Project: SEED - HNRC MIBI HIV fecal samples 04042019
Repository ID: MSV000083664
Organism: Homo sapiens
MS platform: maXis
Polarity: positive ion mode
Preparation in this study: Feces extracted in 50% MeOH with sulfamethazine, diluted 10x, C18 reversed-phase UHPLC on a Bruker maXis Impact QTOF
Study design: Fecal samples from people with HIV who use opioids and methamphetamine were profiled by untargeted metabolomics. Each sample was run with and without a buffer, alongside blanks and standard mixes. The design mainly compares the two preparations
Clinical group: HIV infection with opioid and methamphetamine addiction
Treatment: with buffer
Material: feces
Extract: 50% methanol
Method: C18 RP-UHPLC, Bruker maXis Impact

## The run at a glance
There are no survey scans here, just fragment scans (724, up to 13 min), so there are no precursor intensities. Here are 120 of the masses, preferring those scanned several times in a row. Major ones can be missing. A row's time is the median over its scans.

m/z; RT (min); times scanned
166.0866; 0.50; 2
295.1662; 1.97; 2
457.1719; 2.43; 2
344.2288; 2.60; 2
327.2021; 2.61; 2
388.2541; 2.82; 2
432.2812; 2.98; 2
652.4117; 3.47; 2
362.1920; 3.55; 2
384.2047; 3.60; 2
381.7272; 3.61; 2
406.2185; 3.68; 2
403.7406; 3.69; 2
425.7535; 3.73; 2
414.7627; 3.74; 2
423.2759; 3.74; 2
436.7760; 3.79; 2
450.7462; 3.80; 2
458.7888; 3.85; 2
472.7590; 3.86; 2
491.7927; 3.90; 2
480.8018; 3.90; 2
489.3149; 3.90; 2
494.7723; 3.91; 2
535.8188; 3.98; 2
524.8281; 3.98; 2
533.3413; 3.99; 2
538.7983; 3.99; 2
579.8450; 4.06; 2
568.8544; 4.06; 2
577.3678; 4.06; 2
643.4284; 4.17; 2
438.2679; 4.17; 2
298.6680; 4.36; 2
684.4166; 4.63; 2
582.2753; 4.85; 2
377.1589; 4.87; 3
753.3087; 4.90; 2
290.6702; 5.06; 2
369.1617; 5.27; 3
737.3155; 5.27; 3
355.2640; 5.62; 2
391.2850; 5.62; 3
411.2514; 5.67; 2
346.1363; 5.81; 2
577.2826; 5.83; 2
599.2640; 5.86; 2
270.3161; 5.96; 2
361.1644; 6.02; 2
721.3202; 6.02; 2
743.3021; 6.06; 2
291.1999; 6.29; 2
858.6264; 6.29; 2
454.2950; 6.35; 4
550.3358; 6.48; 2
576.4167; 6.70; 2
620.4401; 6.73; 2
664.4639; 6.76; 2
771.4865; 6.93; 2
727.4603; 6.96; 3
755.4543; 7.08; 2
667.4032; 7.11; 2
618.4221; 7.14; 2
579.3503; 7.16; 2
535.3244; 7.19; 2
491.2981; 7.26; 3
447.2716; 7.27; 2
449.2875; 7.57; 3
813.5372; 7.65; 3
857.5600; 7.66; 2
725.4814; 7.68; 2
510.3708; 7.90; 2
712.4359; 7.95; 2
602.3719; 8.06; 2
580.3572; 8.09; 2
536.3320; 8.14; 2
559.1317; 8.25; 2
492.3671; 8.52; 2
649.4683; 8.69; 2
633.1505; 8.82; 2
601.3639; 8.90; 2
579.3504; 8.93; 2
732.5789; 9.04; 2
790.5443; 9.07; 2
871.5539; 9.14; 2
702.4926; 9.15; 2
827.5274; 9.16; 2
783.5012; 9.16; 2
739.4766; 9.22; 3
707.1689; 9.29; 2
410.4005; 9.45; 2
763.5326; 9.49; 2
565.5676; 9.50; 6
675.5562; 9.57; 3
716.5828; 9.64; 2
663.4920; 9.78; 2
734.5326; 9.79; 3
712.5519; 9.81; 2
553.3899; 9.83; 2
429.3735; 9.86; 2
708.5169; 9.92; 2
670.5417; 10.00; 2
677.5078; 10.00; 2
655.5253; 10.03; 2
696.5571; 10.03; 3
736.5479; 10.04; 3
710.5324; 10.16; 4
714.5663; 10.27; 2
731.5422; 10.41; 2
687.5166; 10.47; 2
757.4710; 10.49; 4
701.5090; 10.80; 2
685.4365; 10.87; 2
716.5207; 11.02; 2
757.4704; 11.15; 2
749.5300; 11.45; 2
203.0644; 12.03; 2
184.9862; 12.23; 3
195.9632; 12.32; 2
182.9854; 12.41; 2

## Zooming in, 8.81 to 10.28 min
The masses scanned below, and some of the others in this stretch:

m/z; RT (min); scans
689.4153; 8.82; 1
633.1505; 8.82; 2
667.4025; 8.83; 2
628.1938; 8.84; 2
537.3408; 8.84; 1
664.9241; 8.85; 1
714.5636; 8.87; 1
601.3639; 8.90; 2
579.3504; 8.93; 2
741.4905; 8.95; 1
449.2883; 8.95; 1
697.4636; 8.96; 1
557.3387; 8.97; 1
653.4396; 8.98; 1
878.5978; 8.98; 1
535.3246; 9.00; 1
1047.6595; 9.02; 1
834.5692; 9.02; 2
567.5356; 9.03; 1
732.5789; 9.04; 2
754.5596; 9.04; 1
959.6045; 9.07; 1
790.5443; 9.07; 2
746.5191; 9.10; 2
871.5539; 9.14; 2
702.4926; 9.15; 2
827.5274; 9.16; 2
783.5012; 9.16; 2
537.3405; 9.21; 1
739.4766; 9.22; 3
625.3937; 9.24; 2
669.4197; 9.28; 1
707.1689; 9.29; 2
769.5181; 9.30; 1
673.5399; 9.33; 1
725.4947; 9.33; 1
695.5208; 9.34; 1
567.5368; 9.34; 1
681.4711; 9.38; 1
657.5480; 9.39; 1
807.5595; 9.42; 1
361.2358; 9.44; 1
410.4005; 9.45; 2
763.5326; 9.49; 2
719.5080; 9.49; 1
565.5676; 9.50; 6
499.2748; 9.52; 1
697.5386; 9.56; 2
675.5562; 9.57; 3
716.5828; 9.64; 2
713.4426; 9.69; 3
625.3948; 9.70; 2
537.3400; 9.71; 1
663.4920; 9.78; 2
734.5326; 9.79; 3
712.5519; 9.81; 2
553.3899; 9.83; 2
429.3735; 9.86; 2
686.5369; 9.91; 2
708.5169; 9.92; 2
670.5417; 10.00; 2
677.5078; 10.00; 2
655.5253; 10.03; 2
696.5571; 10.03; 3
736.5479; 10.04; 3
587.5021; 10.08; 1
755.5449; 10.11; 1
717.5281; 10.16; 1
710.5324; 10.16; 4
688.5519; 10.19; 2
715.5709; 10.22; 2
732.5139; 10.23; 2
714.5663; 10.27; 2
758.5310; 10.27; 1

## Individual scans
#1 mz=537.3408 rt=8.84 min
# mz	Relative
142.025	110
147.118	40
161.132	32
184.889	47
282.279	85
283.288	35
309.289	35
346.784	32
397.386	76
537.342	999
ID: Ion formula probably C28H50NaO8+. This ion alone may not settle the call.

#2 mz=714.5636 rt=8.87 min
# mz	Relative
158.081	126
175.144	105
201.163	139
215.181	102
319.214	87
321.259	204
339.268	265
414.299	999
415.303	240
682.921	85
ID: Likely formula C44H75NO6 ([M+H]+, ion C44H76NO6+). This scan alone may not settle the call.
Peaks: 158.081 C7H12NO3+; 215.181 C16H23+; 321.259 C24H33+; 339.268 C24H35O+

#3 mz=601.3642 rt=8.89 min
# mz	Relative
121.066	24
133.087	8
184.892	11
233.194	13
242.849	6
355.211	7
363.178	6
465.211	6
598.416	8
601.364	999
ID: Low-mass fragments fit 133.087 C6H13O3+. Possible markers: 133.087 (polyethylene glycol unit).

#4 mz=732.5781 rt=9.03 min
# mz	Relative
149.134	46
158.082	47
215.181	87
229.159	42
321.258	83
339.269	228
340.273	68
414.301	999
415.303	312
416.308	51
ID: Likely formula C44H77NO7 ([M+H]+, ion C44H78NO7+).
Candidates for C44H77NO7 [M+H]+, with the chance of each: CCCCCCC(O)CCCCCCCCCCC(=O)OC1CCC2(C)C(CCC3C2CC(O)C2(C)C(C(C)CCC(=O)NCC(=O)O)CCC32)C1 (in silico) (0.16); other (0.84)
Peaks: 149.134 C11H17+; 158.082 C7H12NO3+; 229.159 C16H21O+; 321.258 C24H33+; 339.269 C24H35O+; 414.301 C26H40NO3+

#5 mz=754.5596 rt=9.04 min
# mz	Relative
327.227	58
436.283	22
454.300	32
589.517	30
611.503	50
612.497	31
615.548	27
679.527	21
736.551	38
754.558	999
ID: Appears at about the same time as scan 4, and the two masses fit one molecule, C44H77NO7, as [M+H]+ there and [M+Na]+ here. So this ion is probably C44H77NNaO7+.
Peaks: 436.283 C26H39NNaO3+; 589.517 C36H70NaO4+ (C8H7NO3 lost); 612.497 C37H67NNaO4+ (C7H10O3 lost); 615.548 C42H72NaO+ (C2H5NO6 lost); 679.527 C42H72NaO5+ (C2H5NO2 lost); 736.551 C44H75NNaO6+ (H2O lost); 754.558 precursor

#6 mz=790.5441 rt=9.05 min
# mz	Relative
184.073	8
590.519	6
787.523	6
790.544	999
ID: Ion formula probably C45H77NO8P+. This scan alone may not settle the call.

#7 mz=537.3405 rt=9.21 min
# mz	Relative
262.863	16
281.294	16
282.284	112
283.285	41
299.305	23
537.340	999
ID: Ion formula probably C28H50NaO8+. This ion alone may not settle the call.

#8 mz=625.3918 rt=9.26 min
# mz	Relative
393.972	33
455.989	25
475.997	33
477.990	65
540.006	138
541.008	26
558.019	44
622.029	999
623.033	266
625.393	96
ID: Ion formula probably C32H58NaO10+. This ion alone may not settle the call. Much of the strong signal is not assigned to this ion.

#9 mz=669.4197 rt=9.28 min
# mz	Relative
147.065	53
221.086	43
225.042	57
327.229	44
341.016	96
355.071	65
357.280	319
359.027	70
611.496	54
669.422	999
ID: Likely formula C34H62O11 ([M+Na]+, ion C34H62NaO11+). This ion alone may not settle the call.
Peaks: 147.065 C6H11O4+; 327.229 C20H32NaO2+; 357.280 C24H37O2+; 669.422 precursor

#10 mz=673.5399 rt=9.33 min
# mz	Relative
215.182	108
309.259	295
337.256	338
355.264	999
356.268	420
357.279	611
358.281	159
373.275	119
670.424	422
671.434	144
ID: Ion formula probably C42H73O6+.
Peaks: 309.259 C23H33+; 355.264 C24H35O2+; 357.279 C24H37O2+; 373.275 C24H37O3+

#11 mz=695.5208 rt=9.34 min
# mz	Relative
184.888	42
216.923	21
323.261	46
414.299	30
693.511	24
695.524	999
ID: Ion formula probably C42H72NaO6+. This scan alone may not settle the call.

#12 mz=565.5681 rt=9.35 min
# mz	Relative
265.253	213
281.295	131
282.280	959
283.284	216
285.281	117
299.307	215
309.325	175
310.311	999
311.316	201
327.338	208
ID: Likely N-[2-(hexadecanoylamino)ethyl]octadecanamide, CCCCCCCCCCCCCCCCCC(=O)NCCNC(=O)CCCCCCCCCCCCCCC or a close isomer (C36H72N2O2, [M+H]+).
Peaks: 265.253 C18H33O+; 281.295 C18H37N2+; 282.280 C18H36NO+; 299.307 C18H39N2O+; 310.311 C20H40NO+; 327.338 C20H43N2O+

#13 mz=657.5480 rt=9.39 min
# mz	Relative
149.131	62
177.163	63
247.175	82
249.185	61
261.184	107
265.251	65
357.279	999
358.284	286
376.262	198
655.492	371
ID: Likely formula C42H72O5 ([M+H]+, ion C42H73O5+). This scan alone may not settle the call.
Candidates for C42H72O5 [M+H]+, with the chance of each: CCCCCCCCC=CCCCCCCCC(=O)OC1CCC2(C)C(CCC3C2CC(O)C2(C)C(C(C)CCC(=O)O)CCC32)C1 (0.23); CCCCCCCCC=CCCCCCCCC(=O)OC1CCC2(C)C(C1)CC(O)C1C2CCC2(C)C(C(C)CCC(=O)O)CCC12 (in silico) (0.06); CCCCCCCCC=CCCCCCCCC(=O)OC1CC2CC(O)CCC2(C)C2CCC3(C)C(C(C)CCC(=O)O)CCC3C12 (0.03); other (0.68)
Peaks: 249.185 C16H25O2+; 357.279 C24H37O2+; 376.262 C23H36O4+•

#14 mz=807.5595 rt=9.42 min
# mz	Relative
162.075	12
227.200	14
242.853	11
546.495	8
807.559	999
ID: Ion formula C44H80NaO11+; adduct and structure open. This ion alone may not settle the call.

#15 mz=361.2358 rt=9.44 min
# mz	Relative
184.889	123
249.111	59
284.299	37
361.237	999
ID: Likely formula C20H34O4 ([M+Na]+, ion C20H34NaO4+).

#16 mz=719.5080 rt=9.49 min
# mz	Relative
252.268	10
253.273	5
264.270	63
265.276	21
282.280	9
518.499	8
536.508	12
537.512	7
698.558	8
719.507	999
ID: Ion formula probably C40H72NaO9+. This ion alone may not settle the call.

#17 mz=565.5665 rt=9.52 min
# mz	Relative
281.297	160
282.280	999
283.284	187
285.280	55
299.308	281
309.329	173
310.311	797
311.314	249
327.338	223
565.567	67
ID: Likely N-[2-(hexadecanoylamino)ethyl]octadecanamide, CCCCCCCCCCCCCCCCCC(=O)NCCNC(=O)CCCCCCCCCCCCCCC or a close isomer (C36H72N2O2, [M+H]+). Likely class: Fatty Acyls.
Peaks: 281.297 C18H37N2+; 282.280 C18H36NO+; 285.280 C18H37O2+; 299.308 C18H39N2O+; 309.329 C20H41N2+; 310.311 C20H40NO+; 327.338 C20H43N2O+; 565.567 precursor

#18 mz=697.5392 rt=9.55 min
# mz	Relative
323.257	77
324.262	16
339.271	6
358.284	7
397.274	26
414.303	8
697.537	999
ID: Ion formula probably C42H74NaO6+.
Candidates for C42H74O6 [M+Na]+, with the chance of each: CCCCCCC(O)CCCCCCCCCCC(=O)OC1CCC2(C)C(CCC3C2CC(O)C2(C)C(C(C)CCC(=O)O)CCC32)C1 (in silico) (0.11); other (0.89)
Peaks: 323.257 C18H36NaO3+; 397.274 C24H38NaO3+; 697.537 precursor

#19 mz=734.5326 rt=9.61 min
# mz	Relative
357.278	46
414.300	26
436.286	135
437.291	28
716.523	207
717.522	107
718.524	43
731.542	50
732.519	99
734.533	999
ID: Tentatively CCCCCC=CCC=CCCCCCCCC(=O)OC1CCC2(C)C(CCC3C2CC(O)C2(C)C(C(C)CCC(=O)NCC(=O)O)CCC32)C1 or a related isomer (C44H73NO6, [M+Na]+).
Peaks: 436.286 C28H38NO3+; 716.523 C44H71NNaO5+ (H2O lost); 734.533 precursor

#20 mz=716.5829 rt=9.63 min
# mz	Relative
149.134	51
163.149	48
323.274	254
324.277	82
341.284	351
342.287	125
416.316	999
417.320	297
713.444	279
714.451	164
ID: Ion formula probably C44H78NO6+.
Candidates for C44H77NO6 [M+H]+, with the chance of each: CCCCCCC(O)CCCCCCCCCCC(=O)OC1CCC2(C)C(CCC3C2CCC2(C)C(C(C)CCC(=O)NCC(=O)O)CCC32)C1 (in silico) (0.18); other (0.82)
Peaks: 149.134 C11H17+; 163.149 C12H19+; 323.274 C24H35+; 341.284 C24H37O+; 416.316 C26H42NO3+

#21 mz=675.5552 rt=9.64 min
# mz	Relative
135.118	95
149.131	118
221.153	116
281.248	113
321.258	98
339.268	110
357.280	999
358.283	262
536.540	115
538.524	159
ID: Likely formula C42H74O6 ([M+H]+, ion C42H75O6+). Likely class: Steroids and steroid derivatives. This scan alone may not settle the call.
Candidates for C42H74O6 [M+H]+, with the chance of each: CCCCCCC(O)CCCCCCCCCCC(=O)OC1CCC2(C)C(CCC3C2CC(O)C2(C)C(C(C)CCC(=O)O)CCC32)C1 (in silico) (0.07); CCCCCCC(O)CCCCCCCCCCC(=O)OC1CCC2(C)C(C1)CC(O)C1C2CCC2(C)C(C(C)CCC(=O)O)CCC12 (in silico) (0.05); other (0.88)
Peaks: 221.153 C14H21O2+; 281.248 C18H33O2+; 321.258 C24H33+; 339.268 C24H35O+; 357.280 C24H37O2+

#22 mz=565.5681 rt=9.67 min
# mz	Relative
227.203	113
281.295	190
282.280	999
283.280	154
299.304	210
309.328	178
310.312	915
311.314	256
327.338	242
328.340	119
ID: Likely N-[2-(hexadecanoylamino)ethyl]octadecanamide, CCCCCCCCCCCCCCCCCC(=O)NCCNC(=O)CCCCCCCCCCCCCCC or a close isomer (C36H72N2O2, [M+H]+). Likely class: Fatty Acyls.
Peaks: 281.295 C18H37N2+; 282.280 C18H36NO+; 309.328 C20H41N2+; 310.312 C20H40NO+; 327.338 C20H43N2O+

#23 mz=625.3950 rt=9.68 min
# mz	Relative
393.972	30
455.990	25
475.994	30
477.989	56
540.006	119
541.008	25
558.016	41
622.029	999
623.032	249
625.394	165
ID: Ion formula probably C34H57O10+. The call may need more than this one scan. Much of the strong signal is not assigned to this ion.

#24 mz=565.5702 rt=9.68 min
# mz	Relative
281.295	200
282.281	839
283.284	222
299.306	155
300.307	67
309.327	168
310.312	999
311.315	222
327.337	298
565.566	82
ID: Likely N-[2-(hexadecanoylamino)ethyl]octadecanamide, CCCCCCCCCCCCCCCCCC(=O)NCCNC(=O)CCCCCCCCCCCCCCC or a close isomer (C36H72N2O2, [M+H]+).
Peaks: 281.295 C18H37N2+; 282.281 C18H36NO+; 299.306 C18H39N2O+; 309.327 C20H41N2+; 310.312 C20H40NO+; 327.337 C20H43N2O+; 565.566 precursor

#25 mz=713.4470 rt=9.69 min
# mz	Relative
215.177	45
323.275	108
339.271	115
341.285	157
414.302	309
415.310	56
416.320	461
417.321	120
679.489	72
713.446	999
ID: Ion formula probably C36H66NaO12+. This ion alone may not settle the call.

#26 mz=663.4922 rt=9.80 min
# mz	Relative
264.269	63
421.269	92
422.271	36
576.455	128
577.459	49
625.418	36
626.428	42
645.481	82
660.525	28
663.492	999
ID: Ion formula C36H68N2NaO7+; adduct and structure open. This scan alone may not settle the call.

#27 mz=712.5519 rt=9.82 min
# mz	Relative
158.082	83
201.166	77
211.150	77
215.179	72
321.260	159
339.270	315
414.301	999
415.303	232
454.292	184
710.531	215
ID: This mass peaks at the same time as that of scan 19, and together they fit one molecule, C44H73NO6, as [M+Na]+ there and [M+H]+ here. The ion is then C44H74NO6+.
Candidates for C44H73NO6 [M+H]+, with the chance of each: CCCCCC=CCC=CCCCCCCCC(=O)OC1CCC2(C)C(CCC3C2CC(O)C2(C)C(C(C)CCC(=O)NCC(=O)O)CCC32)C1 (0.43); other (0.57)
Peaks: 158.082 C7H12NO3+; 215.179 C16H23+; 321.260 C24H33+; 339.270 C24H35O+; 414.301 C26H40NO3+

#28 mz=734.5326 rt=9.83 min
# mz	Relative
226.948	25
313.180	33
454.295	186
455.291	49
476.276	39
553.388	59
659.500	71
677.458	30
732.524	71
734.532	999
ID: Likely formula C44H73NO6 ([M+Na]+, ion C44H73NNaO6+). Likely class: Steroids and steroid derivatives. This scan alone may not settle the call.
Candidates for C44H73NO6 [M+Na]+, with the chance of each: CCCCCC=CCC=CCCCCCCCC(=O)OC1CCC2(C)C(CCC3C2CC(O)C2(C)C(C(C)CCC(=O)NCC(=O)O)CCC32)C1 (0.39); CCCCCC=CCC=CCCCCCCCC(=O)OC1CCC2(C)C(C1)CC(O)C1C2CCC2(C)C(C(C)CCC(=O)NCC(=O)O)CCC12 (in silico) (0.05); other (0.56)
Peaks: 313.180 C20H25O3+; 476.276 C28H39NNaO4+; 659.500 C42H68NaO4+ (C2H5NO2 lost)

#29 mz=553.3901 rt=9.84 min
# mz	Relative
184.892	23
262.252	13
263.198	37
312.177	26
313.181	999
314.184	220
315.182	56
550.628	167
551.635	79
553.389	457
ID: Ion formula probably C30H58NaO5S+.
Candidates for C30H58O5S [M+Na]+, with the chance of each: Didodecyl 3,3'-sulphinylbispropionate, CCCCCCCCCCCCOC(=O)CC[S+]([O-])CCC(=O)OCCCCCCCCCCCC (0.37); other (0.63)
Peaks: 313.181 C15H30NaO3S+; 553.389 precursor

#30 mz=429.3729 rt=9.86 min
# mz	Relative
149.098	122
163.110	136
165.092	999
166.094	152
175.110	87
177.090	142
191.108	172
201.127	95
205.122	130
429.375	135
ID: Ion formula C29H49O2+; adduct and structure open. Likely class: Prenol lipids. This scan alone may not settle the call.
Peaks: 165.092 C10H13O2+; 191.108 C12H15O2+; 201.127 C14H17O+; 205.122 C13H17O2+; 429.375 precursor

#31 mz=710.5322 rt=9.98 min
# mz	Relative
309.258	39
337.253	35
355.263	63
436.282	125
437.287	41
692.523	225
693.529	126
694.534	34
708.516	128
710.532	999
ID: Ion formula probably C42H73NNaO6+. This scan alone may not settle the call.
Candidates for C42H73NO6 [M+Na]+, with the chance of each: CCCCCCCCCCCCCCCC(=O)OC1CCC2(C)C(CCC3C2CC(O)C2(C)C(C(C)CCC(=O)NCC(=O)O)CCC32)C1 (0.16); CCCCCCCCCCCCCCCC(=O)OC1CCC2(C)C(C1)CC(O)C1C2CCC2(C)C(C(C)CCC(=O)NCC(=O)O)CCC12 (in silico) (0.04); other (0.80)
Peaks: 309.258 C23H33+; 337.253 C24H33O+; 436.282 C26H39NNaO3+; 692.523 C42H71NNaO5+ (H2O lost); 693.529 C42H72NNaO5+•; 710.532 precursor

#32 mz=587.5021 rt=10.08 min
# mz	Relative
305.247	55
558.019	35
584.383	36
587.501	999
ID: Ion formula probably C36H68NaO4+.

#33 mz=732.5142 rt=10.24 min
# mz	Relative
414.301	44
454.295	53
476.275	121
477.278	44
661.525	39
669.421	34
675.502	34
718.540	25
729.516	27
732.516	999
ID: Ion formula probably C44H71NNaO6+. This ion alone may not settle the call.

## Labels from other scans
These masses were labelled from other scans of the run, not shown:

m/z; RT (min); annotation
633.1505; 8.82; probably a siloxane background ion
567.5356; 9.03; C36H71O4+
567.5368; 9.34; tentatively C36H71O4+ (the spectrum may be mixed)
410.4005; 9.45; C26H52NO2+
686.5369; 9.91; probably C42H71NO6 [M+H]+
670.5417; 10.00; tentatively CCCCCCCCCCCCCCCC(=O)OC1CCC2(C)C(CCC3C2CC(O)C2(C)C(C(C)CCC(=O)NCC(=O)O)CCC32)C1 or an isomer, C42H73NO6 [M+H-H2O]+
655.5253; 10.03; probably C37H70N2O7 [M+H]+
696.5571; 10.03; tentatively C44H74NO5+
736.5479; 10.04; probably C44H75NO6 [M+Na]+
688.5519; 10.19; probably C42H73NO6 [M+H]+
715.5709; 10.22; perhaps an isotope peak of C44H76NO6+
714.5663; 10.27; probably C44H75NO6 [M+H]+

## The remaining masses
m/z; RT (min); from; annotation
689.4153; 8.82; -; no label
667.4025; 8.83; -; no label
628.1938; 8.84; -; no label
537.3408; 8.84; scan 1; tentatively C28H50NaO8+
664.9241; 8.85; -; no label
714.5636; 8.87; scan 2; probably C44H75NO6 [M+H]+
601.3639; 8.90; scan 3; no label
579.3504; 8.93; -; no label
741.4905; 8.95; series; probably a PEG-type polymer or detergent, in a series with steps of C2H4O
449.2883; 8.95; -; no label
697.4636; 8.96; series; probably a PEG-type polymer or detergent, in a series with steps of C2H4O
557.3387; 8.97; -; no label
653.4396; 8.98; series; probably a PEG-type polymer or detergent, in a series with steps of C2H4O
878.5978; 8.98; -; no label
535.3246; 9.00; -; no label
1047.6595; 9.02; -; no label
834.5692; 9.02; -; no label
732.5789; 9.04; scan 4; probably C44H77NO7 [M+H]+
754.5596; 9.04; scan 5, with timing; probably [M+Na]+ of the molecule that gives 732.5789 (C44H77NO7)
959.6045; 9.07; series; probably a PEG-type polymer or detergent, in a series with steps of C2H4O
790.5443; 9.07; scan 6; tentatively C45H77NO8P+
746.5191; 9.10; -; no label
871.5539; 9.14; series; probably a PEG-type polymer or detergent, in a series with steps of C2H4O
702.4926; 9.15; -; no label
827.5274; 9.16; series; probably a PEG-type polymer or detergent, in a series with steps of C2H4O
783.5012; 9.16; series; probably a PEG-type polymer or detergent, in a series with steps of C2H4O
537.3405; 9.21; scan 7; tentatively C28H50NaO8+
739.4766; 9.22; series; probably a PEG-type polymer or detergent, in a series with steps of C2H4O
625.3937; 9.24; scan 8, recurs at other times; tentatively C32H58NaO10+ (the spectrum may be mixed) (perhaps background, or a peak's tail)
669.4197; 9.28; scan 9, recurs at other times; probably C34H62O11 [M+Na]+ (perhaps background, or a peak's tail)
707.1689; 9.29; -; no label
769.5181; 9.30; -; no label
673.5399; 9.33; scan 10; tentatively C42H73O6+
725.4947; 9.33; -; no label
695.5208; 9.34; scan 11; tentatively C42H72NaO6+
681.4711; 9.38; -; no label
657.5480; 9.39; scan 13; probably C42H72O5 [M+H]+
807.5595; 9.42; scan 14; probably C44H80NaO11+
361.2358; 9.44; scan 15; probably C20H34O4 [M+Na]+
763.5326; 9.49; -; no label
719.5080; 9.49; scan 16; tentatively C40H72NaO9+
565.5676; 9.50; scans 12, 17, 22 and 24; likely N-[2-(hexadecanoylamino)ethyl]octadecanamide or an isomer, C36H72N2O2 [M+H]+, usually a lab contaminant
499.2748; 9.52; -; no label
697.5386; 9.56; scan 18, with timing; probably [M+Na]+ of the molecule that gives 675.5562 (C42H74O6)
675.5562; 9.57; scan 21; probably C42H74O6 [M+H]+
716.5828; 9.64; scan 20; tentatively C44H78NO6+
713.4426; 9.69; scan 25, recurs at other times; tentatively C36H66NaO12+ (perhaps background, or a peak's tail)
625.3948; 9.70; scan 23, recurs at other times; tentatively C34H57O10+ (the spectrum may be mixed) (perhaps background, or a peak's tail)
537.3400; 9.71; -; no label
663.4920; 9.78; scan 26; probably C36H68N2NaO7+
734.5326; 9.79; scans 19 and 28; tentatively CCCCCC=CCC=CCCCCCCCC(=O)OC1CCC2(C)C(CCC3C2CC(O)C2(C)C(C(C)CCC(=O)NCC(=O)O)CCC32)C1 or an isomer, C44H73NO6 [M+Na]+
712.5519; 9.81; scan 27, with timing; probably [M+H]+ of the molecule that gives 734.5326 (C44H73NO6)
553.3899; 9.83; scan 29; tentatively C30H58NaO5S+
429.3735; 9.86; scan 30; probably C29H49O2+
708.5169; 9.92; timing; probably [M+Na]+ of the molecule that gives 686.5369 (C42H71NO6)
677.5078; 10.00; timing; probably [M+Na]+ of the molecule that gives 655.5253 (C37H70N2O7)
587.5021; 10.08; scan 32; tentatively C36H68NaO4+
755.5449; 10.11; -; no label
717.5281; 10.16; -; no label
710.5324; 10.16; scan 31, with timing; probably [M+Na]+ of the molecule that gives 688.5519 (C42H73NO6)
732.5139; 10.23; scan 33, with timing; tentatively C44H71NNaO6+, though it may just be [M+2Na-H]+ of the molecule that gives 688.5519 (C42H73NO6)
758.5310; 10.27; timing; probably [M+2Na-H]+ of the molecule that gives 714.5663 (C44H75NO6)

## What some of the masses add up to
- At 9.04 min, 2 masses probably come from one molecule, C44H77NO7: 732.5789 [M+H]+ and 754.5596 [M+Na]+.
- At 9.57 min, 2 masses probably come from one molecule, C42H74O6: 675.5562 [M+H]+ and 697.5386 [M+Na]+.
- At 9.79 min, 2 masses probably come from one molecule, tentatively CCCCCC=CCC=CCCCCCCCC(=O)OC1CCC2(C)C(CCC3C2CC(O)C2(C)C(C(C)CCC(=O)NCC(=O)O)CCC32)C1 or an isomer (C44H73NO6): 734.5326 [M+Na]+ and 712.5519 [M+H]+.
- At 9.91 min, 2 masses probably come from one molecule, C42H71NO6: 686.5369 [M+H]+ and 708.5169 [M+Na]+.
- At 10.03 min, 2 masses probably come from one molecule, C37H70N2O7: 655.5253 [M+H]+ and 677.5078 [M+Na]+.
- At 10.19 min, 2 masses probably come from one molecule, C42H73NO6: 688.5519 [M+H]+ and 710.5324 [M+Na]+.
- At 10.27 min, 2 masses probably come from one molecule, C44H75NO6: 714.5663 [M+H]+ and 758.5310 [M+2Na-H]+.